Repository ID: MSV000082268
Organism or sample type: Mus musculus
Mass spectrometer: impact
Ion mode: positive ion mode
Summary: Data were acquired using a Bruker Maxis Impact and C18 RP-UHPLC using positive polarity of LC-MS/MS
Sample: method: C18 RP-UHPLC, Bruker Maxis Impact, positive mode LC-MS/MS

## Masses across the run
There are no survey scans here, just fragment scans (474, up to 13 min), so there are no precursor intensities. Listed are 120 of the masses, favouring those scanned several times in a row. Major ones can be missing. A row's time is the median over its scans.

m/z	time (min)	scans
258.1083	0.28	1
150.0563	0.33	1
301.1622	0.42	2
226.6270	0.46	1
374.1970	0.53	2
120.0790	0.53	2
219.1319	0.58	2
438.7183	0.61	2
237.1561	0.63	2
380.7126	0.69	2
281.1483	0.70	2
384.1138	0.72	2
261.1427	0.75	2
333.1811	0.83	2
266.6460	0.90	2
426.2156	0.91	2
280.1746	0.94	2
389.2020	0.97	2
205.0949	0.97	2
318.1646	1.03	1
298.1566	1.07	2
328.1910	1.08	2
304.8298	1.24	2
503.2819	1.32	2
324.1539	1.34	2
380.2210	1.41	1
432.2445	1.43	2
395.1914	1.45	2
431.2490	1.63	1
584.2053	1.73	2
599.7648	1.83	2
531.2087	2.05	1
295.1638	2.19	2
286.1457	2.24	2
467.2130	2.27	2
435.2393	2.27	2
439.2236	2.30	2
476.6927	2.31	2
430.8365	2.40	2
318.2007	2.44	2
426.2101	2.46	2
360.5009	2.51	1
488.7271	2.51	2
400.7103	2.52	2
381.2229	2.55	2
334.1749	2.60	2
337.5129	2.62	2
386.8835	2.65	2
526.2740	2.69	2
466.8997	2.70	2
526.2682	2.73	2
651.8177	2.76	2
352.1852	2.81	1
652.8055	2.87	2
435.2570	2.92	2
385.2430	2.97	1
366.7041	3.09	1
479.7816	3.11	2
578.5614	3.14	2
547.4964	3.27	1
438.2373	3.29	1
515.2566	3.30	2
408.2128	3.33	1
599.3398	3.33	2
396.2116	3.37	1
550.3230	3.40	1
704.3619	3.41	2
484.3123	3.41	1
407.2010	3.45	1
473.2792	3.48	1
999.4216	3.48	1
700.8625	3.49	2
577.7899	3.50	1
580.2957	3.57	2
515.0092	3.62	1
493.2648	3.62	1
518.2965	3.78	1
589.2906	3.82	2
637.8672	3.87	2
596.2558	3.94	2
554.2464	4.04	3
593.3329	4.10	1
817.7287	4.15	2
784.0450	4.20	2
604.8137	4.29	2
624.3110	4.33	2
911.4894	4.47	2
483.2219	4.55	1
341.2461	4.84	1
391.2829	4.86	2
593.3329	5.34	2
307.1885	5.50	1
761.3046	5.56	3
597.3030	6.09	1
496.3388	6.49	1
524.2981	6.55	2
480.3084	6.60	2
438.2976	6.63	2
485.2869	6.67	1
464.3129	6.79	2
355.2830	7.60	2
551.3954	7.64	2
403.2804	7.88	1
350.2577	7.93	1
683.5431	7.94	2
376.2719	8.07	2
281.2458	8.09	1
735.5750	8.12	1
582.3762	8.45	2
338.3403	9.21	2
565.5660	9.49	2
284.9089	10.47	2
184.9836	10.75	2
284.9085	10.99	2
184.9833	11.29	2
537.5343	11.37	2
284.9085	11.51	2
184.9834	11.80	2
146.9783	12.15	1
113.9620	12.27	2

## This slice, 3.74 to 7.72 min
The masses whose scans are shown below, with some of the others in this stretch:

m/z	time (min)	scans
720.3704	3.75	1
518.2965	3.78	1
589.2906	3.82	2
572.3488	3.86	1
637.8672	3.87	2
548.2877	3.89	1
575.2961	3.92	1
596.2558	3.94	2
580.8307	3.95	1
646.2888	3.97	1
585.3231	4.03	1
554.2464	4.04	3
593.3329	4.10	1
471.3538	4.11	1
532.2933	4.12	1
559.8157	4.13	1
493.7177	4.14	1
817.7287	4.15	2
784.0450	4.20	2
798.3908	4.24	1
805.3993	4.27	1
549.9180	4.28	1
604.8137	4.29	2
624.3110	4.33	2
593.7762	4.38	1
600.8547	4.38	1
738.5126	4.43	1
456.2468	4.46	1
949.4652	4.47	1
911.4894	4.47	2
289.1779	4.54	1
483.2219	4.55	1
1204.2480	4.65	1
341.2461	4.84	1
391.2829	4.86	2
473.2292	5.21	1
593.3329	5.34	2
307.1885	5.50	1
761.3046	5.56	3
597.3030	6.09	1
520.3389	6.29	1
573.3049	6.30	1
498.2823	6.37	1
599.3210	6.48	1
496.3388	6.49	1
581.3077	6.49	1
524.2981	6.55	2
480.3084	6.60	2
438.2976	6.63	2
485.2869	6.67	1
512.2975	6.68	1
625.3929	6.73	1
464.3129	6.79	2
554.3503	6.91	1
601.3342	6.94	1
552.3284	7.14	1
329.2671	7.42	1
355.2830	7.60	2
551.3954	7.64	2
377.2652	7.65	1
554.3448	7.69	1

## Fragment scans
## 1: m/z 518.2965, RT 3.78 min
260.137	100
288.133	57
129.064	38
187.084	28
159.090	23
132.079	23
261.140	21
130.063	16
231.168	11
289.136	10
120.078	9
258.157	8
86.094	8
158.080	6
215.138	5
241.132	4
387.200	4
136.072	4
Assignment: Ion C26H40N5O6+, likely [M+H]+ of C26H39N5O6; structure open.
Structure candidates for C26H39N5O6 [M+H]+, most likely first:
- CC(C)CC(NC(=O)C(NC(=O)C(Cc1c[nH]c2ccccc12)NC(=O)C(N)C(C)O)C(C)C)C(=O)O (in silico), p=0.05
- CCC(C)C(NC(=O)C(NC(=O)C(Cc1c[nH]c2ccccc12)NC(=O)C(N)C(C)O)C(C)C)C(=O)O (in silico), p=0.05
- other, p=0.90
Fragment ions:
- m/z 86.094 C5H12N+
- m/z 129.064 C5H9N2O2+
- m/z 130.063 C9H8N+
- m/z 132.079 C9H10N+
- m/z 158.080 C7H12NO3+
- m/z 159.090 C10H11N2+
- m/z 187.084 C11H11N2O+
- m/z 215.138 C10H19N2O3+
- m/z 231.168 C11H23N2O3+
- m/z 241.132 C15H17N2O+
- m/z 258.157 C15H20N3O+
- m/z 260.137 C14H18N3O2+

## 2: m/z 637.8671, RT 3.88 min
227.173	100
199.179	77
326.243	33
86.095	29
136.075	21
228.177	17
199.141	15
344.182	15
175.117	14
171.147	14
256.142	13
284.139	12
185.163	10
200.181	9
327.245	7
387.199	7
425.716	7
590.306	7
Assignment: By mass alone: 86.095 C5H12N+. No confident formula. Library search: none.

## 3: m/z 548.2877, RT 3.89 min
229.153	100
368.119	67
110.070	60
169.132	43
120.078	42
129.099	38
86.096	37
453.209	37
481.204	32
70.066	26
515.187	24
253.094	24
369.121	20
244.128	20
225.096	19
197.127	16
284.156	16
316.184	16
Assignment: Ion formula probably C26H46NO9S+. This ion alone may not settle the call.

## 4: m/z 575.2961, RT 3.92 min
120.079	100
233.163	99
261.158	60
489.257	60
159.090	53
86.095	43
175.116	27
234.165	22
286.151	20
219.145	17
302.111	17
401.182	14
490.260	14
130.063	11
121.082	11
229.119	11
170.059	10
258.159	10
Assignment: By mass alone: 86.095 C5H12N+. No confident formula. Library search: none.

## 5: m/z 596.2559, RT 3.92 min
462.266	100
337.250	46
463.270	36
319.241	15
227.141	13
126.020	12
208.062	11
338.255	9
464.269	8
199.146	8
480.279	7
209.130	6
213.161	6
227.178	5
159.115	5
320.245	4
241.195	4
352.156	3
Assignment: Tentatively 3-Sulfocholyltaurine, CC(CCC(=O)NCCS(=O)(=O)O)C1CCC2C3C(O)CC4CC(OS(=O)(=O)O)CCC4(C)C3CC(O)C12C or a related isomer (C26H45NO10S2, [M+H]+). Class: Steroids and steroid derivatives.
Structure candidates for C26H45NO10S2 [M+H]+, most likely first:
- 3-Sulfocholyltaurine, CC(CCC(=O)NCCS(=O)(=O)O)C1CCC2C3C(O)CC4CC(OS(=O)(=O)O)CCC4(C)C3CC(O)C12C, p=0.40
- CC(CCC(=O)NCCS(=O)(=O)O)C1CCC2C3C(OS(=O)(=O)O)CC4CC(O)CCC4(C)C3CC(O)C12C, p=0.13
- CC(CCC(=O)NCCS(=O)(=O)O)C1CCC2C3C(OS(=O)(=O)O)C(O)C4CC(O)CCC4(C)C3CCC12C, p=0.06
- other, p=0.41
Fragment ions:
- m/z 126.020 C2H8NO3S+
- m/z 159.115 C12H15+
- m/z 199.146 C15H19+
- m/z 208.062 C7H14NO4S+
- m/z 209.130 C16H17+
- m/z 213.161 C16H21+
- m/z 227.141 C16H19O+
- m/z 227.178 C17H23+

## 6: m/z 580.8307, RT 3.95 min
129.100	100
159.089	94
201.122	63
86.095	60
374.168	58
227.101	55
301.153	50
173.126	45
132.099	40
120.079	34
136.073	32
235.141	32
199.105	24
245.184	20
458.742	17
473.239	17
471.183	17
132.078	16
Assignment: By mass alone: 86.095 C5H12N+. No confident formula. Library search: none.

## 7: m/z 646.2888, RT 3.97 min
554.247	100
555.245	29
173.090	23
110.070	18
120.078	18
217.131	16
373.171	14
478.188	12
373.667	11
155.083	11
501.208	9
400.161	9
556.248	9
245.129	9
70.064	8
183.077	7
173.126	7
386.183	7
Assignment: By mass alone: 70.064 C4H8N+. No confident formula. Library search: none.

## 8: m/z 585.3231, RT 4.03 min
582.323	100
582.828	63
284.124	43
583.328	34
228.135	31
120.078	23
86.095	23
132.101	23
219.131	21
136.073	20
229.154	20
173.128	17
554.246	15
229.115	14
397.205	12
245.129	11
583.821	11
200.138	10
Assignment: By mass alone: 86.095 C5H12N+. No confident formula. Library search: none.

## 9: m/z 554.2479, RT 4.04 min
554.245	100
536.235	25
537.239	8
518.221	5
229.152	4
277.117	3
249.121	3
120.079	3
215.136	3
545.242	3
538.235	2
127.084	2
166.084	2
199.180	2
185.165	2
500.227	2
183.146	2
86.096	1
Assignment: Tentatively taurohyocholic acid, CC(CCC(=O)NCCS(=O)(=O)O)C1CCC2C3C(O)C(O)C4CC(O)CCC4(C)C3CCC12C or a related isomer (C26H45NO7S, [M+K]+). This ion alone may not settle the call.
Fragment ions:
- m/z 86.096 C5H12N+
- m/z 166.084 C9H12NO2+
- m/z 249.121 C13H22KO2+
- m/z 536.235 C26H43KNO6S+ loss of H2O
- m/z 554.245 C26H45KNO7S+ precursor

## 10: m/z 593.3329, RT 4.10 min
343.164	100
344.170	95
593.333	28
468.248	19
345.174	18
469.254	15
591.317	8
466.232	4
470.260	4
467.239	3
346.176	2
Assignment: Ion C33H45N4O6+, likely [M+H]+ of C33H44N4O6; structure open.
Structure candidates for C33H44N4O6 [M+H]+, most likely first:
- CCC1=C(C)C(=O)NC1CC1=NC(=Cc2[nH]c(CC3NC(=O)C(CC)C3C)c(C)c2CCC(=O)O)C(CCC(=O)O)=C1C (in silico), p=0.12
- CCC=C(C)C(Cc1[nH]c(C=C2N=C(CC3NC(=O)C(C)=C3CC)C(C)=C2CCC(=O)O)c(CCC(=O)O)c1C)NC=O, p=0.04
- other, p=0.84
Fragment ions:
- m/z 344.170 C22H22N3O+
- m/z 469.254 C28H37O6+
- m/z 593.333 C33H45N4O6+ precursor

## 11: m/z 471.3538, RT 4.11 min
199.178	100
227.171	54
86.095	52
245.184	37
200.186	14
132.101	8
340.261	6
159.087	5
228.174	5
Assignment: Ion C24H47N4O5+, likely [M+H]+ of C24H46N4O5; structure open. This scan alone may not settle the call.
Fragment ions:
- m/z 86.095 C5H12N+
- m/z 132.101 C6H14NO2+
- m/z 159.087 C5H11N4O2+
- m/z 199.178 C11H23N2O+
- m/z 227.171 C12H23N2O2+
- m/z 245.184 C12H25N2O3+
- m/z 340.261 C23H34NO+

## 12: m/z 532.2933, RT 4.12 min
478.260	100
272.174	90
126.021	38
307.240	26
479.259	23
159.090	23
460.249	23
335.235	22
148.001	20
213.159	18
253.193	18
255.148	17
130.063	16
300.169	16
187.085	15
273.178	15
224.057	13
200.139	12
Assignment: Ion C26H46NO8S+, likely [M+H]+ of C26H45NO8S; structure open. Class: Steroids and steroid derivatives.
Structure candidates for C26H45NO8S [M+H]+, most likely first:
- CC(CC(O)C(=O)NCCS(=O)(=O)O)C1CCC2C3C(O)CC4CC(O)CCC4(C)C3CC(O)C12C, p=0.45
- CC(CC(O)C(=O)NCCS(=O)(=O)O)C1CC(O)C2C3C(O)CC4CC(O)CCC4(C)C3CCC12C, p=0.05
- other, p=0.50
Fragment ions:
- m/z 126.021 C2H8NO3S+
- m/z 130.063 C9H8N+
- m/z 224.057 C7H14NO5S+
- m/z 253.193 C19H25+
- m/z 460.249 C26H38NO4S+
- m/z 478.260 C26H40NO5S+ loss of 3 H2O
- m/z 479.259 C23H43O8S+ loss of C3H3N

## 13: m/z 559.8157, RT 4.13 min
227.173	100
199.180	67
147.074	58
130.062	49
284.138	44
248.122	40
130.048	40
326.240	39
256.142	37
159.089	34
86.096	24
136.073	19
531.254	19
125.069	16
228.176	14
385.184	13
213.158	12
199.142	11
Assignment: By mass alone: 147.074 C5H11N2O3+, 86.096 C5H12N+. No confident formula. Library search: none.

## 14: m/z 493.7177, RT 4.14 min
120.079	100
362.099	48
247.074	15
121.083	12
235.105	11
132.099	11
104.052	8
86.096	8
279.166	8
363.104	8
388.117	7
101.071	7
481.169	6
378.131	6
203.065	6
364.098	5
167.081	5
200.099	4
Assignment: By mass alone: 101.071 C4H9N2O+, 86.096 C5H12N+. No confident formula. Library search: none.

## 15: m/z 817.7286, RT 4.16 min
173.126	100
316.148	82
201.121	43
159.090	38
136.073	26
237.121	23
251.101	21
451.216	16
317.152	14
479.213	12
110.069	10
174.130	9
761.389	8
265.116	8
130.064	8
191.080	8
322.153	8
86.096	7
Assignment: By mass alone: 159.090 C10H11N2+, 130.064 C9H8N+, 86.096 C5H12N+. No confident formula. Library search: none.

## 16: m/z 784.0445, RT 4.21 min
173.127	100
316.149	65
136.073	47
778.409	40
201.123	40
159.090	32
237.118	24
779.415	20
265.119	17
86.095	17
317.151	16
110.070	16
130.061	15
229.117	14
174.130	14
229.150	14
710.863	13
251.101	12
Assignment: By mass alone: 86.095 C5H12N+. No confident formula. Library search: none.

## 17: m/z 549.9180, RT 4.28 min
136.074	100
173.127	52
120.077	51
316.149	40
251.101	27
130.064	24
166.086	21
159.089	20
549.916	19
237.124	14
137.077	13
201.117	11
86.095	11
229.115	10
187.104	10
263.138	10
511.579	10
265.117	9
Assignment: By mass alone: 130.064 C9H8N+, 86.095 C5H12N+. No confident formula. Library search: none.

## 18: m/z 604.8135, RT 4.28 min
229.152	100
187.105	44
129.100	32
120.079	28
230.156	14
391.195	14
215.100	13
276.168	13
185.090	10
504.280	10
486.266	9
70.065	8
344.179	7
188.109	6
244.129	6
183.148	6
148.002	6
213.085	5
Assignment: By mass alone: 70.065 C4H8N+. No confident formula. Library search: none.

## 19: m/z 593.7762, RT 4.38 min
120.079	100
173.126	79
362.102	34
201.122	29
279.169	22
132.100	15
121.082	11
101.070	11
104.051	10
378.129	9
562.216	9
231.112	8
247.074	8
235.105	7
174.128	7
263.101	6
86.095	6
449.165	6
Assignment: By mass alone: 101.070 C4H9N2O+, 86.095 C5H12N+. No confident formula. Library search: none.

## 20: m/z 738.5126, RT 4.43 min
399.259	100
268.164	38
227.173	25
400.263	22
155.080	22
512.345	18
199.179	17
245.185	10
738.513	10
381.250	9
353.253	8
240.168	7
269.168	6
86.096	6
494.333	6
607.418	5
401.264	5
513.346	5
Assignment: Ion C37H68N7O8+, likely [M+H]+ of C37H67N7O8; structure open. Class: Carboxylic acids and derivatives.
Fragment ions:
- m/z 86.096 C5H12N+
- m/z 155.080 C7H11N2O2+
- m/z 199.179 C11H23N2O+
- m/z 227.173 C12H23N2O2+
- m/z 240.168 C12H22N3O2+
- m/z 245.185 C12H25N2O3+
- m/z 381.250 C24H33N2O2+
- m/z 494.333 C25H44N5O5+
- m/z 738.513 C37H68N7O8+ precursor

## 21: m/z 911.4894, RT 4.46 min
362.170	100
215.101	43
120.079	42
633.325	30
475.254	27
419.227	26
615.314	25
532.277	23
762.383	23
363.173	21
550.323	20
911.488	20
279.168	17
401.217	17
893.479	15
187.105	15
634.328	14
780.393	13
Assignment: Ion C45H67N8O12+, likely [M+H]+ of C45H66N8O12; structure open.
Fragment ions:
- m/z 187.105 C8H15N2O3+
- m/z 279.168 C15H23N2O3+
- m/z 911.488 C45H67N8O12+ precursor

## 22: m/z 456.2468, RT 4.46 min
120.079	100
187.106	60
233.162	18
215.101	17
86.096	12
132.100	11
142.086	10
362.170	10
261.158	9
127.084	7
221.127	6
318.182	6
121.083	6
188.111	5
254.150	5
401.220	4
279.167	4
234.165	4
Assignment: By mass alone: 142.086 C7H12NO2+, 86.096 C5H12N+. No confident formula. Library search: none.

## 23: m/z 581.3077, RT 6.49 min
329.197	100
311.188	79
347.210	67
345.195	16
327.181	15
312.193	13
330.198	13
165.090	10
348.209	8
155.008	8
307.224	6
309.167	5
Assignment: The ion is C27H50O11P+. This ion alone may not settle the call.

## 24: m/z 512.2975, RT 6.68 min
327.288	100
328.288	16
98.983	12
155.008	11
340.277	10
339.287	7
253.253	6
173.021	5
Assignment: The ion is C23H47NO9P+. Class: Glycerophospholipids.
Fragment ions:
- m/z 98.983 H4O4P+
- m/z 155.008 C3H8O5P+
- m/z 327.288 C20H39O3+
- m/z 339.287 C21H39O3+

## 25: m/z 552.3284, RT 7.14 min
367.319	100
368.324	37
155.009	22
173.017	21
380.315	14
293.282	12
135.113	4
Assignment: The ion is C26H51NO9P+. Class: Glycerophospholipids.
Fragment ions:
- m/z 155.009 C3H8O5P+
- m/z 293.282 C20H37O+
- m/z 367.319 C23H43O3+

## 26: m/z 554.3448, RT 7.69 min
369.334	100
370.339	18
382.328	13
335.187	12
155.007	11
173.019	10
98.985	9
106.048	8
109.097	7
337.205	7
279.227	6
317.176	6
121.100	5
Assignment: Probably LPS 20:0, C26H52NO9P, as [M+H]+.
Fragment ions:
- m/z 106.048 C3H8NO3+
- m/z 121.100 C9H13+
- m/z 173.019 C3H10O6P+
- m/z 279.227 C18H31O2+
- m/z 369.334 C23H45O3+
- m/z 382.328 C23H44NO3+

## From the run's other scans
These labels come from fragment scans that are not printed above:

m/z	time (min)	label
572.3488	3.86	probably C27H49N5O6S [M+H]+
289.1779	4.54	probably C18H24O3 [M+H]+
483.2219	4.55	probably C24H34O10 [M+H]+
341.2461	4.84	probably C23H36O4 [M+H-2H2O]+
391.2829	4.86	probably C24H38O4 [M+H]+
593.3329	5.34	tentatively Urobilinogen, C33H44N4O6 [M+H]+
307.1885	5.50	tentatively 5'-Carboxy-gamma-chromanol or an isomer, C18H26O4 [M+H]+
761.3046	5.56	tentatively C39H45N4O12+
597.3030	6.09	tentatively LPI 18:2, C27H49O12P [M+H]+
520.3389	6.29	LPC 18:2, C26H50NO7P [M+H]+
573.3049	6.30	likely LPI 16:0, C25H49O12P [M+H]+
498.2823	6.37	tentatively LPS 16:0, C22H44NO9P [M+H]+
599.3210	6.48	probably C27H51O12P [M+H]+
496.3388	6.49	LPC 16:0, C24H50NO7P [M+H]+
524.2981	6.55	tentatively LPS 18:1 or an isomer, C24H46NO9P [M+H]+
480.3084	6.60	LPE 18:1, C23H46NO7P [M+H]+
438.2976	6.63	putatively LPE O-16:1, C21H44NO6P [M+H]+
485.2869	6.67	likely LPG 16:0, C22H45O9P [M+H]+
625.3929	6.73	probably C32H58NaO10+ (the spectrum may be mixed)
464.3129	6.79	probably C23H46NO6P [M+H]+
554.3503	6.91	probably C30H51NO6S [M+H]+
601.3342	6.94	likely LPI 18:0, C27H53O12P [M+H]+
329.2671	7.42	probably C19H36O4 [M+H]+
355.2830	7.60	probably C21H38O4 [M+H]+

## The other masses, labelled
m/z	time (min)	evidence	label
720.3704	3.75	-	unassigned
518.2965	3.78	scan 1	probably C26H39N5O6 [M+H]+
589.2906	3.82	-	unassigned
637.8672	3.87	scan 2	unassigned
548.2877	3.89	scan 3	tentatively C26H46NO9S+
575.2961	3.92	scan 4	unassigned
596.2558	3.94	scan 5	tentatively 3-Sulfocholyltaurine or an isomer, C26H45NO10S2 [M+H]+
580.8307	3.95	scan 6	unassigned
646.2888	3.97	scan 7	unassigned
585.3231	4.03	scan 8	unassigned
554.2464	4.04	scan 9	tentatively taurohyocholic acid or an isomer, C26H45NO7S [M+K]+
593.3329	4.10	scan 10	probably C33H44N4O6 [M+H]+
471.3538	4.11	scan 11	probably C24H46N4O5 [M+H]+
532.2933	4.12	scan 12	probably C26H45NO8S [M+H]+
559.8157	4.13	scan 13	unassigned
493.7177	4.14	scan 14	unassigned
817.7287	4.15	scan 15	unassigned
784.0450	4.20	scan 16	unassigned
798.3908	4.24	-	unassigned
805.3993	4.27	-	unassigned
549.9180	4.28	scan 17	unassigned
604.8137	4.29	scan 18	unassigned
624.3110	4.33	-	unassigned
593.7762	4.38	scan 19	unassigned
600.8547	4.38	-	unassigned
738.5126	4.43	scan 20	probably C37H67N7O8 [M+H]+
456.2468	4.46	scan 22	unassigned
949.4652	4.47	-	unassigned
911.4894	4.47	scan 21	probably C45H66N8O12 [M+H]+
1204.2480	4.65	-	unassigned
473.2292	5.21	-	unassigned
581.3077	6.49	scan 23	probably C27H50O11P+
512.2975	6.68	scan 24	C23H47NO9P+
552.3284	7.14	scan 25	C26H51NO9P+
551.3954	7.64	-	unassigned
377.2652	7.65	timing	probably [M+Na]+ of the molecule that gives 355.2830 (C21H38O4)
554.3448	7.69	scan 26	likely LPS 20:0, C26H52NO9P [M+H]+

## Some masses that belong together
- At 7.60 min, 2 masses probably come from one molecule, C21H38O4: 355.2830 [M+H]+ and 377.2652 [M+Na]+.